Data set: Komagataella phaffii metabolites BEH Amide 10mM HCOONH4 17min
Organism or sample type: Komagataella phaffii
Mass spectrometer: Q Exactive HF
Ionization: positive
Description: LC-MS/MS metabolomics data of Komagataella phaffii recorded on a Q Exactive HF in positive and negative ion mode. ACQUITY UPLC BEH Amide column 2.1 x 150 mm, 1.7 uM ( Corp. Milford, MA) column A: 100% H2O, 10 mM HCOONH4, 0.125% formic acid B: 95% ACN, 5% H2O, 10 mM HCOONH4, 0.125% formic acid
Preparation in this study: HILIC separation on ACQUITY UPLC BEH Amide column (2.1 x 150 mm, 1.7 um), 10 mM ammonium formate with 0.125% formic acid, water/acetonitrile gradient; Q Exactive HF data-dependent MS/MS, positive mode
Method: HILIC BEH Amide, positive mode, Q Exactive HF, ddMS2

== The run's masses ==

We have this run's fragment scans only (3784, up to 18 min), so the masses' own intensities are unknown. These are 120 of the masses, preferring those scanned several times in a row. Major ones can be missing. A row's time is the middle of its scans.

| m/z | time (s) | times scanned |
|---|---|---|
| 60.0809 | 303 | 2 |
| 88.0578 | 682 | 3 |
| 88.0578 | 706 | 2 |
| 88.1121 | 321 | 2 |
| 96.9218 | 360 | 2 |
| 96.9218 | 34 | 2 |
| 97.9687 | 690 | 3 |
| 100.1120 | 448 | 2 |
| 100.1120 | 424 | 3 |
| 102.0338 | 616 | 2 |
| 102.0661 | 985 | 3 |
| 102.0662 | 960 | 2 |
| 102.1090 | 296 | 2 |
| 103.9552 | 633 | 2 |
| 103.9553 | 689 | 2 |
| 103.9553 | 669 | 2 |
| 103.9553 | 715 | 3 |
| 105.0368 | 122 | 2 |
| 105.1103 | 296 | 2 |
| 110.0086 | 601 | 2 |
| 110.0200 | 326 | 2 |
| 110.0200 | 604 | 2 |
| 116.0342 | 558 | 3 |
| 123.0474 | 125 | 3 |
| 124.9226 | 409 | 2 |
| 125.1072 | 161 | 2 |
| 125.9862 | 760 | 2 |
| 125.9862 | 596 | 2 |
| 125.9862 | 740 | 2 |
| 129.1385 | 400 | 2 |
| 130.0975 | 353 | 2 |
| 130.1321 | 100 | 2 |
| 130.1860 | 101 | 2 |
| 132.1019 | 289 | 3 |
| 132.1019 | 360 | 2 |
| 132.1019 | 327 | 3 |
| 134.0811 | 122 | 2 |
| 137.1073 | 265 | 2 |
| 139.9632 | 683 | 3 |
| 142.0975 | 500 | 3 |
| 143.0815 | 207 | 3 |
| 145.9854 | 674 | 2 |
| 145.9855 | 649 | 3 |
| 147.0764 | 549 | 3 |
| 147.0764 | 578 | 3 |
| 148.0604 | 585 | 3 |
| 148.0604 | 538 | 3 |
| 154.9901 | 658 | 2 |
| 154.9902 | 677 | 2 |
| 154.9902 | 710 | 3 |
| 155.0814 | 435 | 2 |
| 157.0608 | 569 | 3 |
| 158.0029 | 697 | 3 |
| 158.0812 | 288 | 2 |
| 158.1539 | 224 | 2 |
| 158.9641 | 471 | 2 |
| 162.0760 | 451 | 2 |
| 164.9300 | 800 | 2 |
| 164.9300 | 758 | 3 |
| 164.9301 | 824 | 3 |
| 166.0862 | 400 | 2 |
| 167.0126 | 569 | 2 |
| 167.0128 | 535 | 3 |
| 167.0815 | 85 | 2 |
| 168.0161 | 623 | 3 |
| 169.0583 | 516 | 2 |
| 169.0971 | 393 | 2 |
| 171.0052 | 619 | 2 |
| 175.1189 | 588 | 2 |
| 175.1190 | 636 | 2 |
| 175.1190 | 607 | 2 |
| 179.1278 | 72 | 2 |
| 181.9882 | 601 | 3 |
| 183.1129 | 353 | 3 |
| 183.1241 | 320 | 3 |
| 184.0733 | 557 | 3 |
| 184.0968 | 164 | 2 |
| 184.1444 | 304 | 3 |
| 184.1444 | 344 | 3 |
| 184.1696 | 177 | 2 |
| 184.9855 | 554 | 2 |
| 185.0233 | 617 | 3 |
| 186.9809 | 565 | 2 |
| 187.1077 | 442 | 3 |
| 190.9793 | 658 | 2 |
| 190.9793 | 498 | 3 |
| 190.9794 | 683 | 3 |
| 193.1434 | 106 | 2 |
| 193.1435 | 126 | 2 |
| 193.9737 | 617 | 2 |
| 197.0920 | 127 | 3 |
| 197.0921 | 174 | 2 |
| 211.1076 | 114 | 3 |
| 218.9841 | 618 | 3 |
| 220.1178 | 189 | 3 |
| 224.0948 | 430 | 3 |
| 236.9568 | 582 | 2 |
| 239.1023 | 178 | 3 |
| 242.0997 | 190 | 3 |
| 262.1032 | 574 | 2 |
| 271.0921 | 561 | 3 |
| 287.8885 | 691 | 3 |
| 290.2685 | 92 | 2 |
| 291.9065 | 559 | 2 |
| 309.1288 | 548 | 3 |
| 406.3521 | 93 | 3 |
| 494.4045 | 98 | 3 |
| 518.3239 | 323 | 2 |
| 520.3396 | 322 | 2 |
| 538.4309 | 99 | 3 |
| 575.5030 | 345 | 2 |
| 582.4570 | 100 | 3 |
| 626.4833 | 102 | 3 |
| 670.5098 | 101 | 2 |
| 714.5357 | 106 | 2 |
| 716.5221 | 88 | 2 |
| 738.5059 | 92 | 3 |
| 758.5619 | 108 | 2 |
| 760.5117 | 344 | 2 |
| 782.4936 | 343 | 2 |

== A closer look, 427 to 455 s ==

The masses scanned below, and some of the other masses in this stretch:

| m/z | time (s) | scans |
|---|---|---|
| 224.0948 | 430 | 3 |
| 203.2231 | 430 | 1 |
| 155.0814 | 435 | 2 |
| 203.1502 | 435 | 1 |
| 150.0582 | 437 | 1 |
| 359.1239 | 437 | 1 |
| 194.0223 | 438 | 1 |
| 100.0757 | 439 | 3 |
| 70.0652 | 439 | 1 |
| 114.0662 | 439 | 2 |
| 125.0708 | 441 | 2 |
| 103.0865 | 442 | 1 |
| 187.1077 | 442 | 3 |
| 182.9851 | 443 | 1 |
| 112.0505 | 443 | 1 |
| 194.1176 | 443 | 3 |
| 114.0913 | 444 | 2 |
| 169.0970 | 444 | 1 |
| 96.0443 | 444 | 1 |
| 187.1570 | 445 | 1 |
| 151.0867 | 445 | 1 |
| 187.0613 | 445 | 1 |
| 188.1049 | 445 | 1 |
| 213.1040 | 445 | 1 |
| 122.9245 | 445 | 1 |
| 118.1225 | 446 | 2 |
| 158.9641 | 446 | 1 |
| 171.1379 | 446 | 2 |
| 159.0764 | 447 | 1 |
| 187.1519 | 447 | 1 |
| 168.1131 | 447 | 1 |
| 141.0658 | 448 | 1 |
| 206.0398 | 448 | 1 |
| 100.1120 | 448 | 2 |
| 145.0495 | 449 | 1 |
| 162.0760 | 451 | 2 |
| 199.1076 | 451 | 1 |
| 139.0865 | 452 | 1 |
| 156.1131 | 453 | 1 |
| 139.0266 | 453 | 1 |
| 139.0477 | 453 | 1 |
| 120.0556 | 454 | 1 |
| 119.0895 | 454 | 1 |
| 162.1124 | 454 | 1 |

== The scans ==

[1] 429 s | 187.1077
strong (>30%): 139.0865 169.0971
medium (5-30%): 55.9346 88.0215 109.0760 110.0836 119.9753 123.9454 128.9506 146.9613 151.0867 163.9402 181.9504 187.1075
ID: Precursor loses H2O to 169.0971, 2 H2O to 151.0867. Assigned product ions: 169.0971 C8H13N2O2+, 151.0867 C8H11N2O+, 139.0865 C7H11N2O+, 109.0760 C6H9N2+. Ion C8H15N2O3+, likely [M+H]+ of C8H14N2O3; structure open. Estimated probability 0.87.

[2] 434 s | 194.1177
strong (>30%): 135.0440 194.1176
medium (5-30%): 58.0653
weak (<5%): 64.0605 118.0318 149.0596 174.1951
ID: Assigned product ions: 135.0440 C8H7O2+, 58.0653 C3H8N+. Ion C11H16NO2+, likely [M+H]+ of C11H15NO2; structure open. Estimated probability 0.92.
Ranked candidates for C11H15NO2 [M+H]+:
- 1,3-Benzodioxolylbutanamine, CCC(N)Cc1ccc2c(c1)OCO2, p=0.14
- 3-[[ethyl(methyl)amino]methyl]benzoic acid, CCN(C)Cc1cccc(C(=O)O)c1, p=0.05
- none of these, p=0.81

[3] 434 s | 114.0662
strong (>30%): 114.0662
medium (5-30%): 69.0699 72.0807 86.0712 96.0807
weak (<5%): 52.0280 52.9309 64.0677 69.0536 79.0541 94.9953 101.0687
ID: Precursor loses CO to 86.0712. Ion C4H8N3O+, likely [M+H]+ of C4H7N3O; structure open.

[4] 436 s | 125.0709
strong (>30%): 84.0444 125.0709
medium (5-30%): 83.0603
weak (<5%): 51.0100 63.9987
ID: Fragment formulas: 84.0444 C4H6NO+, 83.0603 C4H7N2+. The ion is C6H9N2O+. Estimated probability 0.99.

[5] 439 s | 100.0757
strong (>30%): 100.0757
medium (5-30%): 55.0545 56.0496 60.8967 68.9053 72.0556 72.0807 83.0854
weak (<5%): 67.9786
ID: Precursor loses CO to 72.0807, CH3NO to 55.0545. Tentative composition C5H10NO+. A better scan would help confirm this.

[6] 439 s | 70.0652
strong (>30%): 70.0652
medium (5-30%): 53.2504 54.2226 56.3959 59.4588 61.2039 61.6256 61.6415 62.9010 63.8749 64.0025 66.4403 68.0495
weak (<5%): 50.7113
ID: The ion is C4H8N+.

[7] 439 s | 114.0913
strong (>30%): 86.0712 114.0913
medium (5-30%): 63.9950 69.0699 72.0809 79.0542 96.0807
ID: Precursor loses H2O to 96.0807, H2O + NH3 to 79.0542, C2H2O to 72.0809, CH3NO to 69.0699. Fragment formulas: 96.0807 C6H10N+, 79.0542 C6H7+, 72.0809 C4H10N+, 69.0699 C5H9+. The ion is C6H12NO+. Estimated probability 0.99.

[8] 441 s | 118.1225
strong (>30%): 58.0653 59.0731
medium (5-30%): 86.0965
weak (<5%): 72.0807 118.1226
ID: Precursor loses CH4O to 86.0965. Fragments: 86.0965 C5H12N+, 58.0653 C3H8N+. Ion C6H16NO+, likely [M+H]+ of C6H15NO; structure open. Estimated probability 0.79.
Ranked candidates for C6H16NO [M]+:
- 2-methylcholine, CC(O)C[N+](C)(C)C, p=0.12
- 3-hydroxypropyl(trimethyl)azanium, C[N+](C)(C)CCCO, p=0.04
- none of these, p=0.84

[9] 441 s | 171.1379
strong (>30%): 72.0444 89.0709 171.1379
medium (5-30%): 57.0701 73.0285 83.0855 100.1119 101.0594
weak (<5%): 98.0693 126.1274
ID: Fragment formulas: 83.0855 C6H11+, 73.0285 C3H5O2+, 57.0701 C4H9+. Ion C10H19O2+, likely [M+H]+ of C10H18O2; structure open.

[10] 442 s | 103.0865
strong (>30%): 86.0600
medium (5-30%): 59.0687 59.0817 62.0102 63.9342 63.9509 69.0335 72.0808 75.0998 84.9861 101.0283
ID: Ion C4H11N2O+, likely [M+H]+ of C4H10N2O; structure open. Estimated probability 0.94.
Ranked candidates for C4H10N2O [M+H]+:
- Gabamide, NCCCC(N)=O, p=0.46
- N-(2-Aminoethyl)acetamide, CC(=O)NCCN, p=0.14
- butanehydrazide, CCCC(=O)NN, p=0.06
- none of these, p=0.34

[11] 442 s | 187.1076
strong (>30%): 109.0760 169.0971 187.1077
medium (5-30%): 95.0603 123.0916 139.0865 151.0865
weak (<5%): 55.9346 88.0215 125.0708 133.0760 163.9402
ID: Fragment formulas: 169.0971 C8H13N2O2+, 109.0760 C6H9N2+. Ion C8H15N2O3+, likely [M+H]+ of C8H14N2O3; structure open. Estimated probability 0.92.

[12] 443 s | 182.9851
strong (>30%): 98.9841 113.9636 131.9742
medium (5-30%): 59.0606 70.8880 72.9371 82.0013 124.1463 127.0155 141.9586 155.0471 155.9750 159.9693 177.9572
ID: Reads as inorganic or metal-containing ion. Estimated probability 0.80.

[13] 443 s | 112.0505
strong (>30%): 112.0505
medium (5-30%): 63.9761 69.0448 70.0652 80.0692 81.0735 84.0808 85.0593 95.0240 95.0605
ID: Precursor loses NH3 to 95.0240, HNCO to 69.0448. Tentative composition C4H6N3O+. The call may need more than this one scan.

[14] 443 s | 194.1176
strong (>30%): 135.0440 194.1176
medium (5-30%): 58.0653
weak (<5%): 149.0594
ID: Assigned product ions: 135.0440 C8H7O2+, 58.0653 C3H8N+. The ion is C11H16NO2+. Estimated probability 1.00.
Ranked candidates for C11H16NO2 [M]+:
- (4-carboxyphenyl)methyl-trimethylazanium, C[N+](C)(C)Cc1ccc(C(=O)O)cc1, p=0.52
- (3-carboxyphenyl)methyl-trimethylazanium, C[N+](C)(C)Cc1cccc(C(=O)O)c1, p=0.05
- none of these, p=0.43

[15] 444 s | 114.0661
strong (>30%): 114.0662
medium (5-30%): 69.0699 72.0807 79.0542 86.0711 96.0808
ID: Precursor loses CO to 86.0711. Ion C4H8N3O+, likely [M+H]+ of C4H7N3O; structure open.

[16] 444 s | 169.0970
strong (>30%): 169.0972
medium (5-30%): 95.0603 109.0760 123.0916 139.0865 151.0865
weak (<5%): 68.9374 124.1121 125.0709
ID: This mass peaks at the same time as that of scan 1, and together they fit one molecule, C8H14N2O3, as [M+H]+ there and [M+H-H2O]+ here. So this ion is probably C8H13N2O2+.

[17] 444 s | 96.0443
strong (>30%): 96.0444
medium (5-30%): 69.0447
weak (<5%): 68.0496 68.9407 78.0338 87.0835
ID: Precursor loses H2O to 78.0338, CO to 68.0496. Fragments: 78.0338 C5H4N+, 68.0496 C4H6N+. The ion is C5H6NO+. May be an in-source fragment.

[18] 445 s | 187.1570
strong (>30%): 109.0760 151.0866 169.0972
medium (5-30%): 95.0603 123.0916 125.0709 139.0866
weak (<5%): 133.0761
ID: No annotation.

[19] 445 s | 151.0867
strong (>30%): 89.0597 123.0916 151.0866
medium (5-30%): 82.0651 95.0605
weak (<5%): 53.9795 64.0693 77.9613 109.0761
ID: This mass peaks at the same time as that of scan 1, and together they fit one molecule, C8H14N2O3, as [M+H]+ there and [M+H-2H2O]+ here. So this ion is probably C8H11N2O+.
Ranked candidates for C8H10N2O [M+H]+:
- 4-(2-methyl-1H-imidazol-5-yl)but-3-enal, Cc1ncc(C=CCC=O)[nH]1, p=0.10
- 3,6-dimethyl-2,4-dihydropyrrolo[3,2-b]pyrrol-5-ol, CC1=c2[nH]c(O)c(C)c2=NC1, p=0.10
- 5-cyclopropyl-1-methylpyrazole-4-carbaldehyde, Cn1ncc(C=O)c1C1CC1, p=0.06
- 2-methyl-6,7-dihydro-4H-indazol-5-one, Cn1cc2c(n1)CCC(=O)C2, p=0.04
- none of these, p=0.70

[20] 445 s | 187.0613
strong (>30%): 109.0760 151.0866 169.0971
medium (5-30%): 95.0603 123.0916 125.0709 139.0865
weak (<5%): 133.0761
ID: Fragments with one fitting formula: 151.0866 C8H11N2O+, 139.0865 C7H11N2O+, 123.0916 C7H11N2+, 109.0760 C6H9N2+, 95.0603 C5H7N2+.

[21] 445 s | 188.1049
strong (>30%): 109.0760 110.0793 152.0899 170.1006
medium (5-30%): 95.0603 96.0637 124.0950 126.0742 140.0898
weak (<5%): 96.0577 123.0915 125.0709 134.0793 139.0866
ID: Fragments with one fitting formula: 109.0760 C6H9N2+, 95.0603 C5H7N2+.

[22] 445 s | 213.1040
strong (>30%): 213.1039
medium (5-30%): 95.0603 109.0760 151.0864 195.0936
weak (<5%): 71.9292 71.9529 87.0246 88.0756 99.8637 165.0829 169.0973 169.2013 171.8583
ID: Precursor loses H2O to 195.0936. Fragments with one fitting formula: 151.0864 C8H11N2O+, 109.0760 C6H9N2+, 95.0603 C5H7N2+, 88.0756 C4H10NO+.

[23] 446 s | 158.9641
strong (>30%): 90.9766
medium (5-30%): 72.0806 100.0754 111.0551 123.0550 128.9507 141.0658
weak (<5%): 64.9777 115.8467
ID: No confident match or formula.

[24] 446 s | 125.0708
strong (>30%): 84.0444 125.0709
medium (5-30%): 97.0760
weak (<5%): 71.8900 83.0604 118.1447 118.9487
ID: Assigned ions: 97.0760 C5H9N2+, 84.0444 C4H6NO+, 83.0604 C4H7N2+. The ion is C6H9N2O+. Estimated probability 1.00.

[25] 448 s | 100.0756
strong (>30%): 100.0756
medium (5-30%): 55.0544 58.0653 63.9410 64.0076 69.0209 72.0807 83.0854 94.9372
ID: Precursor loses CO to 72.0807, C2H2O to 58.0653, CH3NO to 55.0544. Peaks explained: 72.0807 C4H10N+, 58.0653 C3H8N+, 55.0544 C4H7+. Tentative composition C5H10NO+.

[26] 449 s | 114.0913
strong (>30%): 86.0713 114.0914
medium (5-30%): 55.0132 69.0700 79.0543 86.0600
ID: Precursor loses C2H4 to 86.0600, H2O + NH3 to 79.0543, CH3NO to 69.0700. Fragment formulas: 86.0600 C4H8NO+, 79.0543 C6H7+, 69.0700 C5H9+. Ion C6H12NO+, likely [M+H]+ of C6H11NO; structure open.

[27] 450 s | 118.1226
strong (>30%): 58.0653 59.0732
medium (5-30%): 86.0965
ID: Assigned product ions: 86.0965 C5H12N+, 58.0653 C3H8N+. Ion C6H16NO+, likely [M+H]+ of C6H15NO; structure open. Estimated probability 0.79.
Ranked candidates for C6H16NO [M]+:
- 2-methylcholine, CC(O)C[N+](C)(C)C, p=0.12
- 3-hydroxypropyl(trimethyl)azanium, C[N+](C)(C)CCCO, p=0.04
- none of these, p=0.84

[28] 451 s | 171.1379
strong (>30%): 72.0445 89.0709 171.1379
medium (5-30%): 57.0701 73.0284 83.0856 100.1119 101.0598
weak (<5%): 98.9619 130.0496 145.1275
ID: Fragments: 73.0284 C3H5O2+, 57.0701 C4H9+. Ion C10H19O2+, likely [M+H]+ of C10H18O2; structure open.

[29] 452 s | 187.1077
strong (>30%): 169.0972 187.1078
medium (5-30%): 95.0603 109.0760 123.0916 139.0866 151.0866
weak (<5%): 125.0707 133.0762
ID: Assigned product ions: 169.0972 C8H13N2O2+, 151.0866 C8H11N2O+, 109.0760 C6H9N2+. Ion C8H15N2O3+, likely [M+H]+ of C8H14N2O3; structure open. Estimated probability 0.92. Likely class: Azoles.

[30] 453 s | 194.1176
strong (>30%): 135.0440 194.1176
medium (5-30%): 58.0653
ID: Peaks explained: 135.0440 C8H7O2+, 58.0653 C3H8N+. Ion C11H16NO2+, likely [M+H]+ of C11H15NO2; structure open. Estimated probability 0.90.
Ranked candidates for C11H15NO2 [M+H]+:
- 1,3-Benzodioxolylbutanamine, CCC(N)Cc1ccc2c(c1)OCO2, p=0.26
- 3-[[ethyl(methyl)amino]methyl]benzoic acid, CCN(C)Cc1cccc(C(=O)O)c1, p=0.05
- none of these, p=0.69

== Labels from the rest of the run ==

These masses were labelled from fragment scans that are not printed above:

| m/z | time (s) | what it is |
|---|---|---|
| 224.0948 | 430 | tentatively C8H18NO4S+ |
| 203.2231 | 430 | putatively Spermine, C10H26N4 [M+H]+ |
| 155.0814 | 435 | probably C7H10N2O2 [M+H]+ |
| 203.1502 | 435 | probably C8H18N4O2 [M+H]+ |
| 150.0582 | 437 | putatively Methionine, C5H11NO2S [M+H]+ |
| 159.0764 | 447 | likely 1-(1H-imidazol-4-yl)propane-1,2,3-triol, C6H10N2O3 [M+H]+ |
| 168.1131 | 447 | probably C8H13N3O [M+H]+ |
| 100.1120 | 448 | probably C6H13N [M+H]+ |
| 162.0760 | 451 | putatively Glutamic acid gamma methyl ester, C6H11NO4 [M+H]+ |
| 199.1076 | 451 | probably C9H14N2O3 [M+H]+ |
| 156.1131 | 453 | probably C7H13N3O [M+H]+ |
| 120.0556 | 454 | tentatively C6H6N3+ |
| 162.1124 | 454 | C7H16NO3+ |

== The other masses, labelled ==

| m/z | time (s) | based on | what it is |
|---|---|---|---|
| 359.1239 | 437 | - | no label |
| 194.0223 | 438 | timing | probably [M+2Na-H]+ of the molecule that gives 150.0582 (putatively Methionine) |
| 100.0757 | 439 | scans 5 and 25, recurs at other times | tentatively C5H10NO+ (perhaps background, or a peak's tail) |
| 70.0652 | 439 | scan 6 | probably C4H8N+ |
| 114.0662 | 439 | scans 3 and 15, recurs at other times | probably C4H7N3O [M+H]+ (perhaps background, or a peak's tail) |
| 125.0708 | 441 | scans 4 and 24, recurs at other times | C6H9N2O+ (perhaps background, or a peak's tail) |
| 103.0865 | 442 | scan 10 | probably C4H10N2O [M+H]+ |
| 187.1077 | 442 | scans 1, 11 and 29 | probably C8H14N2O3 [M+H]+ |
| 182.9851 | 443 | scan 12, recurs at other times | probably an inorganic or metal-containing ion (perhaps background, or a peak's tail) |
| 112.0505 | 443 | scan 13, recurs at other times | tentatively C4H6N3O+ (perhaps background, or a peak's tail) |
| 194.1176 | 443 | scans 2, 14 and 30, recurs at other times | probably C11H15NO2 [M+H]+ (perhaps background, or a peak's tail) |
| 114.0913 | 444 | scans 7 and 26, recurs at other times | probably C6H11NO [M+H]+ (perhaps background, or a peak's tail) |
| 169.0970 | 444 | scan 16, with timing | probably [M+H-H2O]+ of the molecule that gives 187.1077 (C8H14N2O3) |
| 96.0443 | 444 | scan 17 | probably C5H6NO+ |
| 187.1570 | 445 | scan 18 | no label |
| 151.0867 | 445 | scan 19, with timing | probably [M+H-2H2O]+ of the molecule that gives 187.1077 (C8H14N2O3) |
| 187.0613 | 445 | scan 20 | no label |
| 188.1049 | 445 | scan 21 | no label |
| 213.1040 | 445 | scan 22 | no label |
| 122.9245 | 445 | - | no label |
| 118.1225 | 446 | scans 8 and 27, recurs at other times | probably C6H15NO [M+H]+ (perhaps background, or a peak's tail) |
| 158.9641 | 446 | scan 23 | no label |
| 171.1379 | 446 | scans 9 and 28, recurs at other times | probably C10H18O2 [M+H]+ (perhaps background, or a peak's tail) |
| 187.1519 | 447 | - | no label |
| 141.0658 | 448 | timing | probably [M+H-H2O]+ of the molecule that gives 159.0764 (likely 1-(1H-imidazol-4-yl)propane-1,2,3-triol) |
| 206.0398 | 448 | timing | probably [M+2Na-H]+ of the molecule that gives 162.0760 (putatively Glutamic acid gamma methyl ester) |
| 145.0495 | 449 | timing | probably [M+H-NH3]+ of the molecule that gives 162.0760 (putatively Glutamic acid gamma methyl ester) |
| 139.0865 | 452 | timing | probably [M+H-NH3]+ of the molecule that gives 156.1131 (C7H13N3O) |
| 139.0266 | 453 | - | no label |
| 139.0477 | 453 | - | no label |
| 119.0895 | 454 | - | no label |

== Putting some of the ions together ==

- At 437 s, 2 masses probably come from one molecule, putatively Methionine (C5H11NO2S): 150.0582 [M+H]+ and 194.0223 [M+2Na-H]+.
- At 442 s, 3 masses probably come from one molecule, C8H14N2O3: 187.1077 [M+H]+, 169.0970 [M+H-H2O]+ and 151.0867 [M+H-2H2O]+.
- At 447 s, 2 masses probably come from one molecule, likely 1-(1H-imidazol-4-yl)propane-1,2,3-triol (C6H10N2O3): 159.0764 [M+H]+ and 141.0658 [M+H-H2O]+.
- At 451 s, 3 masses probably come from one molecule, putatively Glutamic acid gamma methyl ester (C6H11NO4): 162.0760 [M+H]+, 206.0398 [M+2Na-H]+ and 145.0495 [M+H-NH3]+.
- At 453 s, 2 masses probably come from one molecule, C7H13N3O: 156.1131 [M+H]+ and 139.0865 [M+H-NH3]+.